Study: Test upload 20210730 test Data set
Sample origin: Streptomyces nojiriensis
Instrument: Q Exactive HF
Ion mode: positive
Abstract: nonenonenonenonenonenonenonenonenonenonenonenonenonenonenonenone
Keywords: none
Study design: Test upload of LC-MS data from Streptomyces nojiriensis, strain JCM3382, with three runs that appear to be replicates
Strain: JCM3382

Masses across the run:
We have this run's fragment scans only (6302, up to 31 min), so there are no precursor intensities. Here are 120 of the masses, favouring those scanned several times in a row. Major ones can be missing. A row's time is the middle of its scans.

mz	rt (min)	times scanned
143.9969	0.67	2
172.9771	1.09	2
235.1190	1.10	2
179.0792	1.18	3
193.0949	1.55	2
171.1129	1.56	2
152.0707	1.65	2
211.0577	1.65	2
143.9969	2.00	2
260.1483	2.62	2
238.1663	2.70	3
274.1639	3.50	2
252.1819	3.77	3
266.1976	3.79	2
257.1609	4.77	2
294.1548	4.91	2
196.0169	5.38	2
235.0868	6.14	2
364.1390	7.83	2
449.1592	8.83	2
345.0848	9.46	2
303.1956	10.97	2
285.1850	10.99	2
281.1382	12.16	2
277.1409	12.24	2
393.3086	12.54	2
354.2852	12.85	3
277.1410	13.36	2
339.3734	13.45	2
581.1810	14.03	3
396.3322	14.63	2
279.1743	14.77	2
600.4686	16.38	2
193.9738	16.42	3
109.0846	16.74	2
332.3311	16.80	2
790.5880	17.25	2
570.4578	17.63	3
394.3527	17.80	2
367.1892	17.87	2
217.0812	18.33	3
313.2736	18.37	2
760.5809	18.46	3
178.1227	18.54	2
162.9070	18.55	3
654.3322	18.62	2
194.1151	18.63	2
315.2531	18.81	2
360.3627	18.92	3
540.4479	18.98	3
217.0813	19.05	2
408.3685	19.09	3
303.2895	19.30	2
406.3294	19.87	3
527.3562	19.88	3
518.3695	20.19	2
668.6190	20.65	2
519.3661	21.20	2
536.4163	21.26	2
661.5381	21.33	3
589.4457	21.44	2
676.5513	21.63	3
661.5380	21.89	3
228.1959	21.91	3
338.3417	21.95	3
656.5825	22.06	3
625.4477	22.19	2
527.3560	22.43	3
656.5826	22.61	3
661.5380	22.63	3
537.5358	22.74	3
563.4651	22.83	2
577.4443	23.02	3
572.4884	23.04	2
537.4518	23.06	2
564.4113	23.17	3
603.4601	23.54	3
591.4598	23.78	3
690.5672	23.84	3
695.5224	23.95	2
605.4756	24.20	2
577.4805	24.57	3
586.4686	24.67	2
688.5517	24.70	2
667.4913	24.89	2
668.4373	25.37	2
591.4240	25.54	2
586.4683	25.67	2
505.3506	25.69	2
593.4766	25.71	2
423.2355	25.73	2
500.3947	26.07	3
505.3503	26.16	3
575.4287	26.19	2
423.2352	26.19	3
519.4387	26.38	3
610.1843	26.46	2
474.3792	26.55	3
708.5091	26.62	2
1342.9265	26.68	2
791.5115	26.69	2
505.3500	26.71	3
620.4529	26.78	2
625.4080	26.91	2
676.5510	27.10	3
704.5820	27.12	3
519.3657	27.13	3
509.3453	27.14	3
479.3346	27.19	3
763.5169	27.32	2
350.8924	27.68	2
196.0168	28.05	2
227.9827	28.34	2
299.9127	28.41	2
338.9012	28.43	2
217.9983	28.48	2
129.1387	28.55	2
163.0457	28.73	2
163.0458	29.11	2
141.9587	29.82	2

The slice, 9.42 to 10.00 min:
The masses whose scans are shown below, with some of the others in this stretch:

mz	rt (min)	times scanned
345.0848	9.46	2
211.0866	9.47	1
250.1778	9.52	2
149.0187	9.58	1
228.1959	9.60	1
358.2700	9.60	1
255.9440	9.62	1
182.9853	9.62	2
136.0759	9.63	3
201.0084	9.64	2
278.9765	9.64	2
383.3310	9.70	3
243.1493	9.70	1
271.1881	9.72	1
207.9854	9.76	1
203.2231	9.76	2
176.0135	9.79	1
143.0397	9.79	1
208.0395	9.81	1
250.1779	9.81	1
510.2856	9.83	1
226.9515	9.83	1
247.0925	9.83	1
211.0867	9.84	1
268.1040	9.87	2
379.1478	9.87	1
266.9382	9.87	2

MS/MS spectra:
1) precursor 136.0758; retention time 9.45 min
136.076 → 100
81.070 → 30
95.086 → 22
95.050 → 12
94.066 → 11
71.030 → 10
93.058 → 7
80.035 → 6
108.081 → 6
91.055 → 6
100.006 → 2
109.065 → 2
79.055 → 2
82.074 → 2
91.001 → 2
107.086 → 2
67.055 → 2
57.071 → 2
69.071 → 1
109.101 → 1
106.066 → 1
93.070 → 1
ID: Composition C8H10NO+; not identified further.
Peaks: m/z 136.076 precursor; m/z 109.065 C7H9O+ (HCN lost); m/z 108.081 C7H10N+ (CO lost); m/z 106.066 C7H8N+ (CH2O lost); m/z 95.050 C6H7O+ (C2H3N lost); m/z 94.066 C6H8N+ (C2H2O lost); m/z 93.070 C7H9+ (HNCO lost); m/z 93.058 C6H7N+•; m/z 91.055 C7H7+ (CH3NO lost); m/z 81.070 C6H9+ (C2HNO lost); m/z 79.055 C6H7+ (C2H3NO lost); m/z 69.071 C5H9+ (C3HNO lost); m/z 67.055 C5H7+ (C3H3NO lost)

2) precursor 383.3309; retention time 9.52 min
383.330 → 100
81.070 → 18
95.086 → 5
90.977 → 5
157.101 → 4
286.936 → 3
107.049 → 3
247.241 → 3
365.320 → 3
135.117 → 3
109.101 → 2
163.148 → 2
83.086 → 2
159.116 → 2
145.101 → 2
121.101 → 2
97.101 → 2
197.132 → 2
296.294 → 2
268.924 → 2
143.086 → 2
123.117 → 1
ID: Likely formula C27H42O ([M+H]+, ion C27H43O+).
Possible structures (probability): 3,5-cholestadien-7-one, CC(C)CCCC(C)C1CCC2C3C(=O)C=C4C=CCCC4(C)C3CCC12C as [M+H]+, p=29%; CC(C)CCCC(C)C1CCC2C3=CC=C4CC(=O)CCC4(C)C3CCC21C as [M+H]+, p=13%; 7-Oxocholesterol, CC(C)CCCC(C)C1CCC2C3C(=O)C=C4CC(O)CCC4(C)C3CCC12C as [M+H-H2O]+, p=4%; CC(C)CCCC(C)C1CCC2C3C(C=O)=C4C=CCCC4(C)C3CCC12C as [M+H]+, p=4%; not listed, p=50%
Peaks: m/z 383.330 precursor; m/z 365.320 C27H41+ (H2O lost); m/z 197.132 C15H17+; m/z 163.148 C12H19+; m/z 157.101 C12H13+; m/z 145.101 C11H13+; m/z 143.086 C11H11+; m/z 135.117 C10H15+; m/z 123.117 C9H15+; m/z 121.101 C9H13+; m/z 109.101 C8H13+; m/z 107.049 C7H7O+; m/z 97.101 C7H13+; m/z 95.086 C7H11+; m/z 83.086 C6H11+; m/z 81.070 C6H9+

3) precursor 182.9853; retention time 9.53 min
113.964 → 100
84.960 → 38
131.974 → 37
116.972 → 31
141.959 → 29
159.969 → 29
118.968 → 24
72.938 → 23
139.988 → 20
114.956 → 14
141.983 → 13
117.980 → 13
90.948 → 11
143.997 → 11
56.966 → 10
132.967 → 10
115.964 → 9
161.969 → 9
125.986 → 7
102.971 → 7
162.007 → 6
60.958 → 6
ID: Reads as inorganic or metal-containing ion.

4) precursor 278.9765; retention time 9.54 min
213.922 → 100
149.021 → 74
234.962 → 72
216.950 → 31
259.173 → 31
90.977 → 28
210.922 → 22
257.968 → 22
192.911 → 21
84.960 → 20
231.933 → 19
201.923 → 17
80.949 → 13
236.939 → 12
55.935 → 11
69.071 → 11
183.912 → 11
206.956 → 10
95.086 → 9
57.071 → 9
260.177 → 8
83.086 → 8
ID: Reads as inorganic or metal-containing ion.

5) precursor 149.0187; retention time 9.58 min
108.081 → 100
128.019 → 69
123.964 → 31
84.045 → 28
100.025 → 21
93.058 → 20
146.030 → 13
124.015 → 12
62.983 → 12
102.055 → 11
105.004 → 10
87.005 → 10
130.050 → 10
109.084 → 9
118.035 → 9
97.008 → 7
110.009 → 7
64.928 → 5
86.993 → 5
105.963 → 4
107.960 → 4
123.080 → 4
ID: No formula scored well. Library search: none.

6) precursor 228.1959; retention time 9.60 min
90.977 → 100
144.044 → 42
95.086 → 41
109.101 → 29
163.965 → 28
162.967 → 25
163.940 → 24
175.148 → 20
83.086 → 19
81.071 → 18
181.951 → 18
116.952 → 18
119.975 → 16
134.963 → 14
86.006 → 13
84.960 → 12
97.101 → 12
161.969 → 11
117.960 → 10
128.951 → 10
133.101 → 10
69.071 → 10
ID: Tentative composition C13H26NO2+. Some main peaks are unassigned, so the spectrum may be mixed.

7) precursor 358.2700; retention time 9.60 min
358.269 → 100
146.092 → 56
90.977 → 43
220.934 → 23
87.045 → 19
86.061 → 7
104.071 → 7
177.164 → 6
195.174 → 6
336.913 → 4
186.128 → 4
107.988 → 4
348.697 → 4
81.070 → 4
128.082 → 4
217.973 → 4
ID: By mass alone: 146.092 C5H12N3O2+, 128.082 C5H10N3O+, 104.071 C4H10NO2+, 87.045 C4H7O2+, 86.061 C4H8NO+, 81.070 C6H9+. No formula scored well. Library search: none.

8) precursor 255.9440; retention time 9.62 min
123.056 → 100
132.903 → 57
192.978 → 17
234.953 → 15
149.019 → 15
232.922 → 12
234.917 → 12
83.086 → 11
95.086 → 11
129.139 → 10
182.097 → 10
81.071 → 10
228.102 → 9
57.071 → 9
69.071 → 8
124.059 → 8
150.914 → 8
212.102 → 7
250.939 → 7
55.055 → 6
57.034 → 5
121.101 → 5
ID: No formula scored well. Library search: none.

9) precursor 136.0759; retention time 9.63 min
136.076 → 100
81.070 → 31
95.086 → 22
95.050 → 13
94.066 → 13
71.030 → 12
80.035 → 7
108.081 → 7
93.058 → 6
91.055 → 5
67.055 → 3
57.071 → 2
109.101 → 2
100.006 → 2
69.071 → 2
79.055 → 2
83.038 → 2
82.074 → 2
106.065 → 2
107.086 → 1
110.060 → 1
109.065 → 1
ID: Composition C8H10NO+; not identified further.
Peaks: m/z 136.076 precursor; m/z 110.060 C6H8NO+ (C2H2 lost); m/z 109.065 C7H9O+ (HCN lost); m/z 108.081 C7H10N+ (CO lost); m/z 106.065 C7H8N+ (CH2O lost); m/z 95.050 C6H7O+ (C2H3N lost); m/z 94.066 C6H8N+ (C2H2O lost); m/z 93.058 C6H7N+•; m/z 91.055 C7H7+ (CH3NO lost); m/z 81.070 C6H9+ (C2HNO lost); m/z 79.055 C6H7+ (C2H3NO lost); m/z 69.071 C5H9+ (C3HNO lost); m/z 67.055 C5H7+ (C3H3NO lost)

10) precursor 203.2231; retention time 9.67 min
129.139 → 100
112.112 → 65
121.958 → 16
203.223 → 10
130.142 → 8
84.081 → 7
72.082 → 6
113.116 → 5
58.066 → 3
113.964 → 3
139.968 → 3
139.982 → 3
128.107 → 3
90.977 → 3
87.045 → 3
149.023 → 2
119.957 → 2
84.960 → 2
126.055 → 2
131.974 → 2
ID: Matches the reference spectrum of Spermine. Formula C10H26N4, ion [M+H]+, structure NCCCNCCCCNCCCN. Class: Organonitrogen compounds.
Peaks: m/z 203.223 precursor; m/z 129.139 C7H17N2+ (C3H10N2 lost); m/z 84.081 C5H10N+; m/z 72.082 C4H10N+; m/z 58.066 C3H8N+

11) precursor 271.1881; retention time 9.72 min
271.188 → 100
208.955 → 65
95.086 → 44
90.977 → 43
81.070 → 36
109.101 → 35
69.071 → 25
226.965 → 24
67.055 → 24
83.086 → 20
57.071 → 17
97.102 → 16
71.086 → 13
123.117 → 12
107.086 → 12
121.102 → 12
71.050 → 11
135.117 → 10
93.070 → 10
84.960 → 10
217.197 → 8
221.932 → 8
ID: No formula scored well. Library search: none.

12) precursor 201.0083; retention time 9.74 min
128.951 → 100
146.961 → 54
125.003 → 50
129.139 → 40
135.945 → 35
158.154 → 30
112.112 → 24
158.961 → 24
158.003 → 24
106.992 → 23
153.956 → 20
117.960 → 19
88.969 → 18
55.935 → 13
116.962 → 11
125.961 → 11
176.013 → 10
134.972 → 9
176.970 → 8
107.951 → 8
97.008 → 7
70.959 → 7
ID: Likely iron adduct ion: FeC6H11NO3+.

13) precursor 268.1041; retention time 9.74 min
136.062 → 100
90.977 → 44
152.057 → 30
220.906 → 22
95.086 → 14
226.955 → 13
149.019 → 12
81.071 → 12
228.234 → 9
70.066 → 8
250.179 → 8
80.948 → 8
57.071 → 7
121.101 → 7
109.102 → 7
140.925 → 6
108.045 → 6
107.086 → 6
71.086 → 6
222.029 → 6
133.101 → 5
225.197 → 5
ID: Likely formula C10H13N5O4 ([M+H]+, ion C10H14N5O4+).
Peaks: m/z 152.057 C5H6N5O+; m/z 136.062 C5H6N5+; m/z 108.045 C6H6NO+; m/z 95.086 C7H11+; m/z 81.071 C6H9+; m/z 71.086 C5H11+; m/z 70.066 C4H8N+; m/z 57.071 C4H9+

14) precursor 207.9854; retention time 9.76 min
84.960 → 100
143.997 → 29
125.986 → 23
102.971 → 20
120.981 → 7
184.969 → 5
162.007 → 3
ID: Reads as inorganic or metal-containing ion.

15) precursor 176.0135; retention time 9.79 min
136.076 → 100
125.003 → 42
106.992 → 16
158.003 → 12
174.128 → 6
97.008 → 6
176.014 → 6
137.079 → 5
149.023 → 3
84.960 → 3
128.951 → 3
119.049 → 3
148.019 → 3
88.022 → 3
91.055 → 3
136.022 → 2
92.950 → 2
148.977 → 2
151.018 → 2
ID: Neutral losses: H2O to 158.003. No formula scored well. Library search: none.

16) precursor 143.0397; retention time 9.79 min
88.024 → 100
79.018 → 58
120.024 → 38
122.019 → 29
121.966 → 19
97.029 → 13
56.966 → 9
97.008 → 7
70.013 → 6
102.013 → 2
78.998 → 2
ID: No formula scored well. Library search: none.

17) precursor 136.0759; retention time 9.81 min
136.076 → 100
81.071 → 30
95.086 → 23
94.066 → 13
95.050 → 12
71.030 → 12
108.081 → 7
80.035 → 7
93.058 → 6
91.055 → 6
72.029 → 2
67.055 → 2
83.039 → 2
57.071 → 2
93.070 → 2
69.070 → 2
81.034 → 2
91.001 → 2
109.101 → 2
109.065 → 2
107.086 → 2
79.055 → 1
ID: Composition C8H10NO+; not identified further.
Peaks: m/z 136.076 precursor; m/z 109.065 C7H9O+ (HCN lost); m/z 108.081 C7H10N+ (CO lost); m/z 95.050 C6H7O+ (C2H3N lost); m/z 94.066 C6H8N+ (C2H2O lost); m/z 93.070 C7H9+ (HNCO lost); m/z 93.058 C6H7N+•; m/z 91.055 C7H7+ (CH3NO lost); m/z 81.071 C6H9+ (C2HNO lost); m/z 81.034 C5H5O+ (C3H5N lost); m/z 79.055 C6H7+ (C2H3NO lost); m/z 69.070 C5H9+ (C3HNO lost); m/z 67.055 C5H7+ (C3H3NO lost)

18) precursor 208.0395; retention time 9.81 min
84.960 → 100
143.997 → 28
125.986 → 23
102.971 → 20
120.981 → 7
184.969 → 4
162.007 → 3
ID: Likely calcium adduct ion: CaC7H10N3O2+.

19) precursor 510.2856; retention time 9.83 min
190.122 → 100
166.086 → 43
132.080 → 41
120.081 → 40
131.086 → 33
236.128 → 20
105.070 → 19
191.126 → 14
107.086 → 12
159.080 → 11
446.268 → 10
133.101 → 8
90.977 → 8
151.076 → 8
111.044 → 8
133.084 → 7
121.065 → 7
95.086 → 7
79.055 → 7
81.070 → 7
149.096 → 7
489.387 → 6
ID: Tentative composition C30H40NO6+.
Peaks: m/z 446.268 C26H38O6+•; m/z 236.128 C13H18NO3+; m/z 190.122 C12H16NO+; m/z 166.086 C9H12NO2+; m/z 159.080 C11H11O+; m/z 151.076 C9H11O2+; m/z 149.096 C10H13O+; m/z 133.101 C10H13+; m/z 132.080 C9H10N+; m/z 131.086 C10H11+; m/z 121.065 C8H9O+; m/z 120.081 C8H10N+; m/z 111.044 C6H7O2+; m/z 107.086 C8H11+; m/z 105.070 C8H9+; m/z 95.086 C7H11+; m/z 81.070 C6H9+; m/z 79.055 C6H7+

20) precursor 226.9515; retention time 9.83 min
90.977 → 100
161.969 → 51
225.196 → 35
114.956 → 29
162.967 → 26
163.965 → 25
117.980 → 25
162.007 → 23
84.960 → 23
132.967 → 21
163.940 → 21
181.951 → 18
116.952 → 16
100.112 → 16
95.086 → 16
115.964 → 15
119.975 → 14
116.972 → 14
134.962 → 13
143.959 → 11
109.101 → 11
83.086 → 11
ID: Reads as salt cluster ion.

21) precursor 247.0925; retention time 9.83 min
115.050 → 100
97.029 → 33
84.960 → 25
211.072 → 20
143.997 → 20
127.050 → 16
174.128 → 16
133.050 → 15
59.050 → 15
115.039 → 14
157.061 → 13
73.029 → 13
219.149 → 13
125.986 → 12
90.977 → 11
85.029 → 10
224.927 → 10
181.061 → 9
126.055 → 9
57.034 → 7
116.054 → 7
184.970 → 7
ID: Tentatively 5,6-Dihydrouridine, O=C1CCN(C2OC(CO)C(O)C2O)C(=O)N1 (C9H14N2O6, [M+H]+).
Possible structures for C9H14N2O6 [M+H]+ (probability): 5,6-Dihydrouridine, O=C1CCN(C2OC(CO)C(O)C2O)C(=O)N1, p=61%; O=C1NC(O)C=CN1C1OC(CO)C(O)C1O, p=6%; NCc1cc(=O)n(C2OC(CO)C(O)C2O)o1 (in silico), p=3%; not listed, p=30%
Peaks: m/z 211.072 C9H11N2O4+ (2 H2O lost); m/z 181.061 C8H9N2O3+; m/z 157.061 C6H9N2O3+ (C3H6O3 lost); m/z 133.050 C5H9O4+; m/z 127.050 C5H7N2O2+; m/z 126.055 C6H8NO2+; m/z 115.050 C4H7N2O2+; m/z 115.039 C5H7O3+; m/z 97.029 C5H5O2+; m/z 85.029 C4H5O2+; m/z 73.029 C3H5O2+; m/z 59.050 C3H7O+; m/z 57.034 C3H5O+

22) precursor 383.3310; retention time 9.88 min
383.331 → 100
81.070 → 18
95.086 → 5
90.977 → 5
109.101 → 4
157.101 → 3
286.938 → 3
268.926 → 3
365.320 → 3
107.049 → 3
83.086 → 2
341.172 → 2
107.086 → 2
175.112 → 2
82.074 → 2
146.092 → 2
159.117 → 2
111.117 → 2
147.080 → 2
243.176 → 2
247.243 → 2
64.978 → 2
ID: Composition C27H43O+; not identified further. Likely class: Steroids and steroid derivatives.
Possible structures for C27H42O [M+H]+ (probability): 3,5-cholestadien-7-one, CC(C)CCCC(C)C1CCC2C3C(=O)C=C4C=CCCC4(C)C3CCC12C, p=26%; CC(C)CCCC(C)C1CCC2C3=CC=C4CC(=O)CCC4(C)C3CCC21C, p=23%; CC(C)CCCC(C)C1CCC2C3C(C=O)=C4C=CCCC4(C)C3CCC12C, p=4%; not listed, p=47%
Peaks: m/z 383.331 precursor; m/z 247.243 C18H31+; m/z 243.176 C17H23O+; m/z 175.112 C12H15O+; m/z 159.117 C12H15+; m/z 157.101 C12H13+; m/z 147.080 C10H11O+; m/z 111.117 C8H15+; m/z 109.101 C8H13+; m/z 107.086 C8H11+; m/z 107.049 C7H7O+; m/z 95.086 C7H11+; m/z 83.086 C6H11+; m/z 81.070 C6H9+

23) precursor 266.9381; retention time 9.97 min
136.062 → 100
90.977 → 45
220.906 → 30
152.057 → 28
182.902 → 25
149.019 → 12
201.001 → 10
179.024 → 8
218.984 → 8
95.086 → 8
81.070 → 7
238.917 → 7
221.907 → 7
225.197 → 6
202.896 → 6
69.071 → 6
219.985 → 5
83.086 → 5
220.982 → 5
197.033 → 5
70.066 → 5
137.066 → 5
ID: No formula scored well. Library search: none.

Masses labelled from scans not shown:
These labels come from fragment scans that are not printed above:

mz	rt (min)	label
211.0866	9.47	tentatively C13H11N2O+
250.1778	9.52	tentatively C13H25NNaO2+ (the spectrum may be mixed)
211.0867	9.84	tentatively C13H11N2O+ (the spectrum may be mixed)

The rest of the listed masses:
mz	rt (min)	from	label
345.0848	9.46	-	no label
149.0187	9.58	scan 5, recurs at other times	no label (perhaps background, or a peak's tail)
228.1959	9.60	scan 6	tentatively C13H26NO2+ (the spectrum may be mixed)
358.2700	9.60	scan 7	no label
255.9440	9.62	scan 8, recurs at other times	no label (perhaps background, or a peak's tail)
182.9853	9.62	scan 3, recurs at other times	probably an inorganic or metal-containing ion (perhaps background, or a peak's tail)
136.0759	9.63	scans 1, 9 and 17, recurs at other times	C8H10NO+ (perhaps background, or a peak's tail)
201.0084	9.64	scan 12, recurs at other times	probably an iron adduct ion (perhaps background, or a peak's tail)
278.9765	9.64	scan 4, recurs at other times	probably an inorganic or metal-containing ion (perhaps background, or a peak's tail)
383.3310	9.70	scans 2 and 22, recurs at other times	probably C27H42O [M+H]+ (perhaps background, or a peak's tail)
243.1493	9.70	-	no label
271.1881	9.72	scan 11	no label
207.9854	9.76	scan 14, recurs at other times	probably an inorganic or metal-containing ion (perhaps background, or a peak's tail)
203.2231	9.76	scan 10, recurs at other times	putatively Spermine, C10H26N4 [M+H]+ (perhaps background, or a peak's tail)
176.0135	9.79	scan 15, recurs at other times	no label (perhaps background, or a peak's tail)
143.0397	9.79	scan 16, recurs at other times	no label (perhaps background, or a peak's tail)
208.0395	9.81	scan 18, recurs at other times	probably a calcium adduct ion (perhaps background, or a peak's tail)
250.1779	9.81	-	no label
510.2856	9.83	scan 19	tentatively C30H40NO6+
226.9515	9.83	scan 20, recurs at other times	probably a salt cluster ion (perhaps background, or a peak's tail)
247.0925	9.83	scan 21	tentatively 5,6-Dihydrouridine, C9H14N2O6 [M+H]+
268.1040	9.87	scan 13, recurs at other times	probably C10H13N5O4 [M+H]+ (perhaps background, or a peak's tail)
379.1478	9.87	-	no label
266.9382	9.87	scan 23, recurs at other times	no label (perhaps background, or a peak's tail)